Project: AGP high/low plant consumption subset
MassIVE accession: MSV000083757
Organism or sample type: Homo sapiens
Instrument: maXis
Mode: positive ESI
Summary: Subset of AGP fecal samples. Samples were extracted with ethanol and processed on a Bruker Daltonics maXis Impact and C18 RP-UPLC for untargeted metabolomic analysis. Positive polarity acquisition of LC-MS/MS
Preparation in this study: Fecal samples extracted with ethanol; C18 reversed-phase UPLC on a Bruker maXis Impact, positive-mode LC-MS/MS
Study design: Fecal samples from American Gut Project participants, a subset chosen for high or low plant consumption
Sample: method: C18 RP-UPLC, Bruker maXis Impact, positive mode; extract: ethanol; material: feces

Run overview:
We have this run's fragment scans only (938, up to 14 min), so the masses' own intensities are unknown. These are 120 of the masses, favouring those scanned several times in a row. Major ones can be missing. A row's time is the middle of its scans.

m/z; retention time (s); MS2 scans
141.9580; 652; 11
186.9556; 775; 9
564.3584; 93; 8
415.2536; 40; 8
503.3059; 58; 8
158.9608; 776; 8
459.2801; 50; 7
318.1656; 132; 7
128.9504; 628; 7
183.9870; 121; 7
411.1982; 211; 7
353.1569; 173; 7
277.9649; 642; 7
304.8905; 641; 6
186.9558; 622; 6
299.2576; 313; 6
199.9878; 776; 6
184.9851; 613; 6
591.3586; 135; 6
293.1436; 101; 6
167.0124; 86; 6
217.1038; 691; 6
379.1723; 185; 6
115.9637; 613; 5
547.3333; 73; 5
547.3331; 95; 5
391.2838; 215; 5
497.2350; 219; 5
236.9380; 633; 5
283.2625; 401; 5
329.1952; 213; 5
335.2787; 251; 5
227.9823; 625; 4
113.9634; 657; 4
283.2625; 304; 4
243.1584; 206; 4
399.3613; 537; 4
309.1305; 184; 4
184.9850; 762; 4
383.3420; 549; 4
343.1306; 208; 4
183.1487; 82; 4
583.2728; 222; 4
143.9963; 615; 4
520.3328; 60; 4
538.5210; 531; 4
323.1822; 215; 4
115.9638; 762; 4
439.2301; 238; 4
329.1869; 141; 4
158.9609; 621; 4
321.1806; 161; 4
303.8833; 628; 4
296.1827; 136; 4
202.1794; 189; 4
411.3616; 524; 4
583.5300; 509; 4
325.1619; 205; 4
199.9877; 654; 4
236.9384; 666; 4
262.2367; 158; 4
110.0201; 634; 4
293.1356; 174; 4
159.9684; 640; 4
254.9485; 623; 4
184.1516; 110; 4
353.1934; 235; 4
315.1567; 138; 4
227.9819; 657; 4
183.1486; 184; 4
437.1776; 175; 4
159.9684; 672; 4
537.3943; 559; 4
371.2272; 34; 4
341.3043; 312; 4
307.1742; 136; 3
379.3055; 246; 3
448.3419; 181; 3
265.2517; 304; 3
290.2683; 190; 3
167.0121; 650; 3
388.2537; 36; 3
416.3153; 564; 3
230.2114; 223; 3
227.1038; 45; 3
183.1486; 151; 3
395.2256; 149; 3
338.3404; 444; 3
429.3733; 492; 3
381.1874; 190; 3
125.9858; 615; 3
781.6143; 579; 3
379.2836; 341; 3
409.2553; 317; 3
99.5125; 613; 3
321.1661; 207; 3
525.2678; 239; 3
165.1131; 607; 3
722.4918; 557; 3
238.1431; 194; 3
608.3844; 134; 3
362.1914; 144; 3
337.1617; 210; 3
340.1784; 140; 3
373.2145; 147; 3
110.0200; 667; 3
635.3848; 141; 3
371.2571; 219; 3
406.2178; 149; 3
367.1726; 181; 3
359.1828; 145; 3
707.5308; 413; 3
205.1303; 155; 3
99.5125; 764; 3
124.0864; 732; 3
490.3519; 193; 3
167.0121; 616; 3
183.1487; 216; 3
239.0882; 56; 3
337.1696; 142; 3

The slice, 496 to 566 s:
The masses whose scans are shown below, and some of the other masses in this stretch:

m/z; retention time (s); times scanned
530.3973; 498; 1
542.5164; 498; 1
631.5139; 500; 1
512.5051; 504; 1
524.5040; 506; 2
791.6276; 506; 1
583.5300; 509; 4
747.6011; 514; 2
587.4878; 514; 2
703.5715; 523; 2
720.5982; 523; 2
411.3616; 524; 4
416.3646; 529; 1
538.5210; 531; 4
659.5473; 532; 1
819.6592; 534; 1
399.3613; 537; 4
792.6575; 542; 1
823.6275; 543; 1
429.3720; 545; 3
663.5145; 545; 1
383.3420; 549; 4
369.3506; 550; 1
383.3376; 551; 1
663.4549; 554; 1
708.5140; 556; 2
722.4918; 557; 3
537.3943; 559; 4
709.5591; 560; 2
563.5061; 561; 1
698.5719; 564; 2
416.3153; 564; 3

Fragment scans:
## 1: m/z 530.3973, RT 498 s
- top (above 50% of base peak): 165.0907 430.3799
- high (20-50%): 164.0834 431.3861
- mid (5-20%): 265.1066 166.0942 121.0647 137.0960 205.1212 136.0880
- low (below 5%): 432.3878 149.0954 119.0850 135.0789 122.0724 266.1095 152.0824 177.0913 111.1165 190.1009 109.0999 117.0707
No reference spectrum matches. No formula scored well. Low-mass fragments fit 137.0960 C9H13O+, 121.0647 C8H9O+.

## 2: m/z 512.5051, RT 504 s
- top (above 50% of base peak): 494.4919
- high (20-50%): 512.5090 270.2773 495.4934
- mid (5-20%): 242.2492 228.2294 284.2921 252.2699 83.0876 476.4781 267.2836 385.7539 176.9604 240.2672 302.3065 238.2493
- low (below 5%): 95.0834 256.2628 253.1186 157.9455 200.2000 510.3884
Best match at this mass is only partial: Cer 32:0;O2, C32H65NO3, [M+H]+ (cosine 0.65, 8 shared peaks). Formula candidates: C32H66NO3+, score 0.93. The first would be C32H65NO3 as [M+H]+. Assuming C32H66NO3+: assigned ions: 494.4919 C32H64NO2+, 270.2773 C17H36NO+, 256.2628 C16H34NO+, 240.2672 C16H34N+, 200.2000 C12H26NO+. Precursor loses H2O to 494.4919.

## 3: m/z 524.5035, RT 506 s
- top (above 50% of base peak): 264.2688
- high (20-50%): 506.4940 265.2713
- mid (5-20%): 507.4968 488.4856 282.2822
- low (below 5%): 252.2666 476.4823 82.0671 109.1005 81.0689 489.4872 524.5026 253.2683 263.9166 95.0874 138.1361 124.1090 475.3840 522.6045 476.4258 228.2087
Tentatively the lipid Cer 33:1;O2 (C33H65NO3, [M+H]+).
Peak formulas, by exact mass:
- m/z 252.2666 C17H34N+
- m/z 264.2688 C18H34N+
- m/z 506.4940 C33H64NO2+ (loss of H2O)
- m/z 524.5026 C33H66NO3+ precursor

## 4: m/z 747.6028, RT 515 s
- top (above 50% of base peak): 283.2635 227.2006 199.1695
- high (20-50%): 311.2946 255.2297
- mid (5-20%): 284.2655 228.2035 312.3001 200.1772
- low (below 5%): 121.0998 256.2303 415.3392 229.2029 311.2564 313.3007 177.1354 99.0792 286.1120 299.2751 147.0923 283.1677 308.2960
Tentatively CCCCCCCCCCCCCCCC(=O)OCCOCCOCCOCCOCCOCCOCCOC(=O)CCCCCCCCCCC or a related isomer (C42H82O10, [M+H]+).
Peak formulas, by exact mass:
- m/z 199.1695 C12H23O2+
- m/z 227.2006 C14H27O2+
- m/z 283.2635 C18H35O2+
- m/z 311.2946 C20H39O2+

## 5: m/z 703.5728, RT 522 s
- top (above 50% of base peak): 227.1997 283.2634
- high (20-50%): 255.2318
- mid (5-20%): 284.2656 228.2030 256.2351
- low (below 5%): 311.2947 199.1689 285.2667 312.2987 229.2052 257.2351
[M+H]+ of C40H78O9; probably CCCCCCCCCCCCCCCC(=O)OCCOCCOCCOCCOCCOCCOC(=O)CCCCCCCCCCC or a near isomer.
Peak formulas, by exact mass:
- m/z 227.1997 C14H27O2+
- m/z 255.2318 C16H31O2+
- m/z 283.2634 C18H35O2+
- m/z 311.2947 C20H39O2+

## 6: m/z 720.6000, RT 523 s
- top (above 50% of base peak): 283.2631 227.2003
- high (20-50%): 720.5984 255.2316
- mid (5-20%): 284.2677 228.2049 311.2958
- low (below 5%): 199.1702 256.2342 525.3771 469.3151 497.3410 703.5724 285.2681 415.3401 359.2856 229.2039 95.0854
Comes out with scan 5, and the two masses fit one molecule, C40H78O9, as [M+H]+ there and [M+NH4]+ here. Tentatively CCCCCCCCCCCCCCCC(=O)OCCOCCOCCOCCOCCOCCOC(=O)CCCCCCCCCCC or a related isomer (C40H78O9, [M+NH4]+).
Peak formulas, by exact mass:
- m/z 227.2003 C14H27O2+
- m/z 255.2316 C16H31O2+
- m/z 283.2631 C18H35O2+
- m/z 720.5984 C40H82NO9+ precursor

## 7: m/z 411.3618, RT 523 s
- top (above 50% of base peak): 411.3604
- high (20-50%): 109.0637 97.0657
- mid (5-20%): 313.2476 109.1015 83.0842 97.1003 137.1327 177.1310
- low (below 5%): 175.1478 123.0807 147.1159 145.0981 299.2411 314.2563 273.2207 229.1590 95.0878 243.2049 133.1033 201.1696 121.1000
Tentative composition C29H47O+. A better scan would help confirm this.
Peak formulas, by exact mass:
- m/z 97.1003 C7H13+
- m/z 109.0637 C7H9O+
- m/z 109.1015 C8H13+
- m/z 121.1000 C9H13+
- m/z 123.0807 C8H11O+
- m/z 137.1327 C10H17+
- m/z 147.1159 C11H15+
- m/z 175.1478 C13H19+
- m/z 229.1590 C16H21O+
- m/z 273.2207 C19H29O+
- m/z 411.3604 C29H47O+ precursor
Possible structures (probability):
- Stigmasta-4,22-dien-3-one, CCC(C=CC(C)C1CCC2C3CCC4=CC(=O)CCC4(C)C3CCC12C)C(C)C as [M+H]+, p=0.10
- C=C(CCC(C)C1CCC2C3CCC4=CC(=O)CCC4(C)C3CCC12C)C(C)(C)C as [M+H]+, p=0.05
- C=C(C)C(C)(C)CCC(C)C1CCC2C3CCC4=CC(=O)CCC4(C)C3CCC12C as [M+H]+, p=0.05
- Halosterol A, CCC(CC(O)C(C)C1CCC2C3CCC4=CC(=O)CCC4(C)C3CCC12C)C(C)C as [M+H-H2O]+, p=0.03
- C=C(CCC(C)C1CCC2C3CCC4=CC(=O)CCC4(C)C3CCC12C)C(C)CC as [M+H]+, p=0.03
- something else, p=0.74

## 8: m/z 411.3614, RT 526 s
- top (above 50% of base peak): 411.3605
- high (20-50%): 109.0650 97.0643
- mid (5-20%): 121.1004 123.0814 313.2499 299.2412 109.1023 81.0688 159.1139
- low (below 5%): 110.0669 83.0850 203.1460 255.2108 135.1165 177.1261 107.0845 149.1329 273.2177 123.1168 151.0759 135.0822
Tentative composition C29H47O+.
Peak formulas, by exact mass:
- m/z 81.0688 C6H9+
- m/z 83.0850 C6H11+
- m/z 97.0643 C6H9O+
- m/z 107.0845 C8H11+
- m/z 109.0650 C7H9O+
- m/z 121.1004 C9H13+
- m/z 123.1168 C9H15+
- m/z 135.1165 C10H15+
- m/z 149.1329 C11H17+
- m/z 177.1261 C12H17O+
- m/z 255.2108 C19H27+
- m/z 411.3605 C29H47O+ precursor
Possible structures for C29H46O [M+H]+ (probability):
- Stigmasta-4,22-dien-3-one, CCC(C=CC(C)C1CCC2C3CCC4=CC(=O)CCC4(C)C3CCC12C)C(C)C, p=0.14
- CC(C)=C(C)CCC(C)C1CCC2C3C(C)CC4=CC(=O)CCC4(C)C3CCC12C, p=0.14
- C=C(CCC(C)C1CCC2C3CCC4=CC(=O)CCC4(C)C3CCC12C)C(C)(C)C, p=0.07
- CCC(=CCC(C)C)C(C)C1CCC2C3CCC4=CC(=O)CCC4(C)C3CCC12C, p=0.06
- C=C(C)C(C)(C)CCC(C)C1CCC2C3CCC4=CC(=O)CCC4(C)C3CCC12C, p=0.05
- something else, p=0.54

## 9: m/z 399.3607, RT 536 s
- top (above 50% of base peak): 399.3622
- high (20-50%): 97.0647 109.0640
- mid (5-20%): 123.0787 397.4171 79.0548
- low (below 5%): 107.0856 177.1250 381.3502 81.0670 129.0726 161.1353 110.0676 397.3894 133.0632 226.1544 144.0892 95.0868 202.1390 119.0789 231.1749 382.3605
C28H47O+; most likely C28H46O as [M+H]+. No structure assigned. Likely class: Steroids and steroid derivatives.
Peak formulas, by exact mass:
- m/z 79.0548 C6H7+
- m/z 97.0647 C6H9O+
- m/z 107.0856 C8H11+
- m/z 109.0640 C7H9O+
- m/z 231.1749 C16H23O+
- m/z 381.3502 C28H45+ (loss of H2O)
- m/z 399.3622 C28H47O+ precursor
Possible structures for C28H46O [M+H]+ (probability):
- CCC(C)CCCC(C)C1CCC2C3CCC4=CC(=O)CCC4(C)C3CCC12C, p=0.22
- campest-4-en-3-one, CC(C)C(C)CCC(C)C1CCC2C3CCC4=CC(=O)CCC4(C)C3CCC12C, p=0.11
- CC(C)CCCC(C)C1CCC2C3C(C)CC4=CC(=O)CCC4(C)C3CCC12C, p=0.06
- CCC(CCCC(C)C)C1CCC2C3CCC4=CC(=O)CCC4(C)C3CCC12C, p=0.05
- CCC(CCCC1CCC2C3CCC4=CC(=O)CCC4(C)C3CCC12C)C(C)C, p=0.04
- something else, p=0.52

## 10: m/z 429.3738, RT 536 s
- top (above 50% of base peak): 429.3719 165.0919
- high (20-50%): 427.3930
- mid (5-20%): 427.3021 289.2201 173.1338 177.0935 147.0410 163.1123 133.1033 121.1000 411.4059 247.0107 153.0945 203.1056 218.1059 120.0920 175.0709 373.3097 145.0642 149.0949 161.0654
Ion formula C29H49O2+; adduct and structure open. A better scan would help confirm this.

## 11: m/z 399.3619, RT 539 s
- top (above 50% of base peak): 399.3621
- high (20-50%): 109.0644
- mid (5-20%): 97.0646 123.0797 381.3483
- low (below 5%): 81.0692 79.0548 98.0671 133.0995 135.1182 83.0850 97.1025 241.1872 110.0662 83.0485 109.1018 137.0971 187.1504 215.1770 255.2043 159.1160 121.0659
Tentatively campest-4-en-3-one, CC(C)C(C)CCC(C)C1CCC2C3CCC4=CC(=O)CCC4(C)C3CCC12C (C28H46O, [M+H]+).
Peak formulas, by exact mass:
- m/z 79.0548 C6H7+
- m/z 81.0692 C6H9+
- m/z 83.0485 C5H7O+
- m/z 83.0850 C6H11+
- m/z 97.0646 C6H9O+
- m/z 109.0644 C7H9O+
- m/z 109.1018 C8H13+
- m/z 123.0797 C8H11O+
- m/z 159.1160 C12H15+
- m/z 399.3621 C28H47O+ precursor
Possible structures for C28H46O [M+H]+ (probability):
- campest-4-en-3-one, CC(C)C(C)CCC(C)C1CCC2C3CCC4=CC(=O)CCC4(C)C3CCC12C, p=0.67
- CCC(C)CCCC(C)C1CCC2C3CCC4=CC(=O)CCC4(C)C3CCC12C, p=0.03
- something else, p=0.30

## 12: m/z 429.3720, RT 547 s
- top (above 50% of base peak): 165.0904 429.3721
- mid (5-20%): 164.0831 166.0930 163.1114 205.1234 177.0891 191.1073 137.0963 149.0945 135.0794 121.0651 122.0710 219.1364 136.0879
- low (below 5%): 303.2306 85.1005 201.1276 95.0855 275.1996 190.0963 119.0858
C29H49O2+; most likely C29H48O2 as [M+H]+. No structure assigned.
Peak formulas, by exact mass:
- m/z 121.0651 C8H9O+
- m/z 135.0794 C9H11O+
- m/z 137.0963 C9H13O+
- m/z 163.1114 C11H15O+
- m/z 164.0831 C10H12O2+•
- m/z 165.0904 C10H13O2+
- m/z 191.1073 C12H15O2+
- m/z 219.1364 C14H19O2+
- m/z 429.3721 C29H49O2+ precursor

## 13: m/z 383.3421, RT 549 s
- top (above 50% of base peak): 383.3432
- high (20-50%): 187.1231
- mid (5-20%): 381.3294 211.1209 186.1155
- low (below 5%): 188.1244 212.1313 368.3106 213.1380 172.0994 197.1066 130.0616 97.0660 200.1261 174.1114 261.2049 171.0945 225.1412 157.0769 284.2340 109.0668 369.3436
Tentative composition C26H43N2+. A better scan would help confirm this.
Peak formulas, by exact mass:
- m/z 172.0994 C11H12N2+•
- m/z 186.1155 C12H14N2+•
- m/z 187.1231 C12H15N2+
- m/z 213.1380 C14H17N2+
- m/z 383.3432 C26H43N2+ precursor

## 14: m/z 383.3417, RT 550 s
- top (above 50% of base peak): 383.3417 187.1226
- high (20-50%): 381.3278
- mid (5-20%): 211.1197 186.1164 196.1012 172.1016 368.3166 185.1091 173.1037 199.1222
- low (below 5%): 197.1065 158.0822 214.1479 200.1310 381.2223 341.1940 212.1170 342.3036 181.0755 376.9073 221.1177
Tentative composition C26H43N2+. A better scan would help confirm this.
Peak formulas, by exact mass:
- m/z 187.1226 C12H15N2+
- m/z 199.1222 C13H15N2+
- m/z 383.3417 C26H43N2+ precursor

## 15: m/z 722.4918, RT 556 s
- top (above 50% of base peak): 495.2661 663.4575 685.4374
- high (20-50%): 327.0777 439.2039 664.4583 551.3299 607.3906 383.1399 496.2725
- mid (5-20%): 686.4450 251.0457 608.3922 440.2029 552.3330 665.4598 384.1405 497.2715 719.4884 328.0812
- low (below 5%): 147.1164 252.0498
Tentative composition C44H69NO5P+.
Peak formulas, by exact mass:
- m/z 147.1164 C11H15+
- m/z 251.0457 C12H12O4P+
- m/z 327.0777 C18H16O4P+
- m/z 383.1399 C22H24O4P+
- m/z 439.2039 C26H32O4P+
- m/z 495.2661 C30H40O4P+
- m/z 496.2725 C30H41O4P+•
- m/z 551.3299 C34H48O4P+
- m/z 607.3906 C38H56O4P+
- m/z 686.4450 C44H63O4P+•

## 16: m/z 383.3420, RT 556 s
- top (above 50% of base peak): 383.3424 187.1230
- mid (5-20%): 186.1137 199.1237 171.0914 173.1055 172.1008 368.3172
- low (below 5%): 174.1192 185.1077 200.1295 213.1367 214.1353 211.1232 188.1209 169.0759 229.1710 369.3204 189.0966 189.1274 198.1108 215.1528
Tentative composition C26H43N2+. A better scan would help confirm this.
Peak formulas, by exact mass:
- m/z 171.0914 C11H11N2+
- m/z 185.1077 C12H13N2+
- m/z 186.1137 C12H14N2+•
- m/z 187.1230 C12H15N2+
- m/z 383.3424 C26H43N2+ precursor

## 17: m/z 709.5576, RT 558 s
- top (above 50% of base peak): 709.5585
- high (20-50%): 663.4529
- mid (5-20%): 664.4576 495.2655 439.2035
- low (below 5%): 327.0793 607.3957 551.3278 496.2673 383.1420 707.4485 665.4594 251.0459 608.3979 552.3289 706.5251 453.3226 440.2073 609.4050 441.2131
Tentative composition C42H77O8+. A better scan would help confirm this.

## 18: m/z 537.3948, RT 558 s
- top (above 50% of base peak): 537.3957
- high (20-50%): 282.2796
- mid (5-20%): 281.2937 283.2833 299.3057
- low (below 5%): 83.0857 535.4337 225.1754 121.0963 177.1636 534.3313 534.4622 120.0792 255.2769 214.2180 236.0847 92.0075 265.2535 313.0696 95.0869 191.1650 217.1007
Tentative composition C35H53O4+. A better scan would help confirm this.

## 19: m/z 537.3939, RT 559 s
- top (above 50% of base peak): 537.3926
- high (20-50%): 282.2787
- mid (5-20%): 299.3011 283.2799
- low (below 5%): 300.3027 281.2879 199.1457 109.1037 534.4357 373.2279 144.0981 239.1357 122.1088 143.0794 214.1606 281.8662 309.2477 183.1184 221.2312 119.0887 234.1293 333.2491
Tentative composition C35H53O4+. A better scan would help confirm this.

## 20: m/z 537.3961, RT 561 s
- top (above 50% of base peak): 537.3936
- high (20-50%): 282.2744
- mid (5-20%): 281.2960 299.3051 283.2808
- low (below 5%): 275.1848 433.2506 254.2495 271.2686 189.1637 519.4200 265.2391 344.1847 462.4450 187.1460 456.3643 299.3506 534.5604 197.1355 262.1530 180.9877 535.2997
Tentative composition C35H53O4+. A better scan would help confirm this.

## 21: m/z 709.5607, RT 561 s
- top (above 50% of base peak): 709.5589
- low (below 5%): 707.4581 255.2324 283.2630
Tentative composition C42H77O8+.
Peak formulas, by exact mass:
- m/z 255.2324 C16H31O2+
- m/z 283.2630 C18H35O2+
- m/z 709.5589 C42H77O8+ precursor
Possible structures for C42H76O8 [M+H]+ (probability):
- CCCCCCCCCCCCCCCCCC(=O)OCC(O)C1OC(=O)C(OC(=O)CCCCCCCCCCCCCCCCC)=C1O, p=0.24
- CC(C)CCCCCCCCCCCCCCC(=O)OC1=C(O)C(=O)OC1C(CO)OC(=O)CCCCCCCCCCCCCCC(C)C, p=0.06
- CCCCCCCCCCCCCCCC(=O)OCCOCCOCCOCCOCCOCCOc1ccc(CCCCCCCC)cc1, p=0.05
- CCCCCCCCCCCCCCCCCC(=O)OC1=C(O)C(=O)OC1C(CO)OC(=O)CCCCCCCCCCCCCCCCC, p=0.04
- something else, p=0.61

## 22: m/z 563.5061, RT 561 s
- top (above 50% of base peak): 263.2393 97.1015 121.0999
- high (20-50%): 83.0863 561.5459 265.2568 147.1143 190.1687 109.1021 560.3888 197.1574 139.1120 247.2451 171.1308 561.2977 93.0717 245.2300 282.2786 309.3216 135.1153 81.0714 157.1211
Tentative composition C36H67O4+. A better scan would help confirm this. Much of the strong signal is not assigned to this ion.

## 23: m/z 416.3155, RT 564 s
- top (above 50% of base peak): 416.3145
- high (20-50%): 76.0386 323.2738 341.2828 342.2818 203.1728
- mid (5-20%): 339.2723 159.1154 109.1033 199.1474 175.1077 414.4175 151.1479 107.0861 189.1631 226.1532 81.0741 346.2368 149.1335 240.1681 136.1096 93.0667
Ion formula C26H42NO3+; adduct and structure open.

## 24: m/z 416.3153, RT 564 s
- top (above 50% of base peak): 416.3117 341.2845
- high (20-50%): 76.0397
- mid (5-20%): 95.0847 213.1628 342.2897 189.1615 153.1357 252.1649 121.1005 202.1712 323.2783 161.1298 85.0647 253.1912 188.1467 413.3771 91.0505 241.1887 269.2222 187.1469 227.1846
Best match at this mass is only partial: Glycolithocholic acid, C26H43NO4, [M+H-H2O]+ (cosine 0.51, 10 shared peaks). Formula candidates: C26H42NO3+, score 0.65. Assuming C26H42NO3+: peaks explained: 341.2845 C24H37O+, 213.1628 C16H21+, 187.1469 C14H19+, 121.1005 C9H13+, 95.0847 C7H11+, 85.0647 C5H9O+, 76.0397 C2H6NO2+.

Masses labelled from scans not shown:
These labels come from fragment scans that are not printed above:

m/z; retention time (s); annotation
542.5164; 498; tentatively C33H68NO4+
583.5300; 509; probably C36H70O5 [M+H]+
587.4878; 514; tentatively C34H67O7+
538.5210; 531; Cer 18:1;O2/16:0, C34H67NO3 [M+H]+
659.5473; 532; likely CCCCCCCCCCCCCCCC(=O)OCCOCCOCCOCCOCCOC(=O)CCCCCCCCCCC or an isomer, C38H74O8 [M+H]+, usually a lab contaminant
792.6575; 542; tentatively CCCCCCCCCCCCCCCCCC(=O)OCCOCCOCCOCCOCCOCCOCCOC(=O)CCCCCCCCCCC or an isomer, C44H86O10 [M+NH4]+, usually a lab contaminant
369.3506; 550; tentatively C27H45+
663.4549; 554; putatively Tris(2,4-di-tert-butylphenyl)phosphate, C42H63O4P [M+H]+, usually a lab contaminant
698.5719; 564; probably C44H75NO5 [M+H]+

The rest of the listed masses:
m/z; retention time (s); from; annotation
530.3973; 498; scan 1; no label
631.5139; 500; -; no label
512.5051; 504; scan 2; no label
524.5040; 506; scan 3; tentatively Cer 33:1;O2, C33H65NO3 [M+H]+
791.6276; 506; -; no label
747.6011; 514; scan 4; tentatively CCCCCCCCCCCCCCCC(=O)OCCOCCOCCOCCOCCOCCOCCOC(=O)CCCCCCCCCCC or an isomer, C42H82O10 [M+H]+, usually a lab contaminant
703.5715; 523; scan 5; likely CCCCCCCCCCCCCCCC(=O)OCCOCCOCCOCCOCCOCCOC(=O)CCCCCCCCCCC or an isomer, C40H78O9 [M+H]+, usually a lab contaminant
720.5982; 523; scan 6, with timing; probably [M+NH4]+ of the molecule that gives 703.5715 (C40H78O9), usually a lab contaminant
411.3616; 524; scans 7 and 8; tentatively C29H47O+
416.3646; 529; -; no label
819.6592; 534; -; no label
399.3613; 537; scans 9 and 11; tentatively campest-4-en-3-one, C28H46O [M+H]+
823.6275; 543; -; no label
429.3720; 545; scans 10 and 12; probably C29H48O2 [M+H]+
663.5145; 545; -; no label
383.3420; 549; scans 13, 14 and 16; tentatively C26H43N2+
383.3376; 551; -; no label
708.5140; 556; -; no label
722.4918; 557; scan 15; tentatively C44H69NO5P+
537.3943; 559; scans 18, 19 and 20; tentatively C35H53O4+
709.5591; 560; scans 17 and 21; tentatively C42H77O8+
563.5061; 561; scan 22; tentatively C36H67O4+ (the spectrum may be mixed)
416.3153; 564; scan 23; probably C26H42NO3+

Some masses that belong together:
- At 523 s, 2 masses probably come from one molecule, likely CCCCCCCCCCCCCCCC(=O)OCCOCCOCCOCCOCCOCCOC(=O)CCCCCCCCCCC or an isomer (C40H78O9), usually a lab contaminant: 703.5715 [M+H]+ and 720.5982 [M+NH4]+.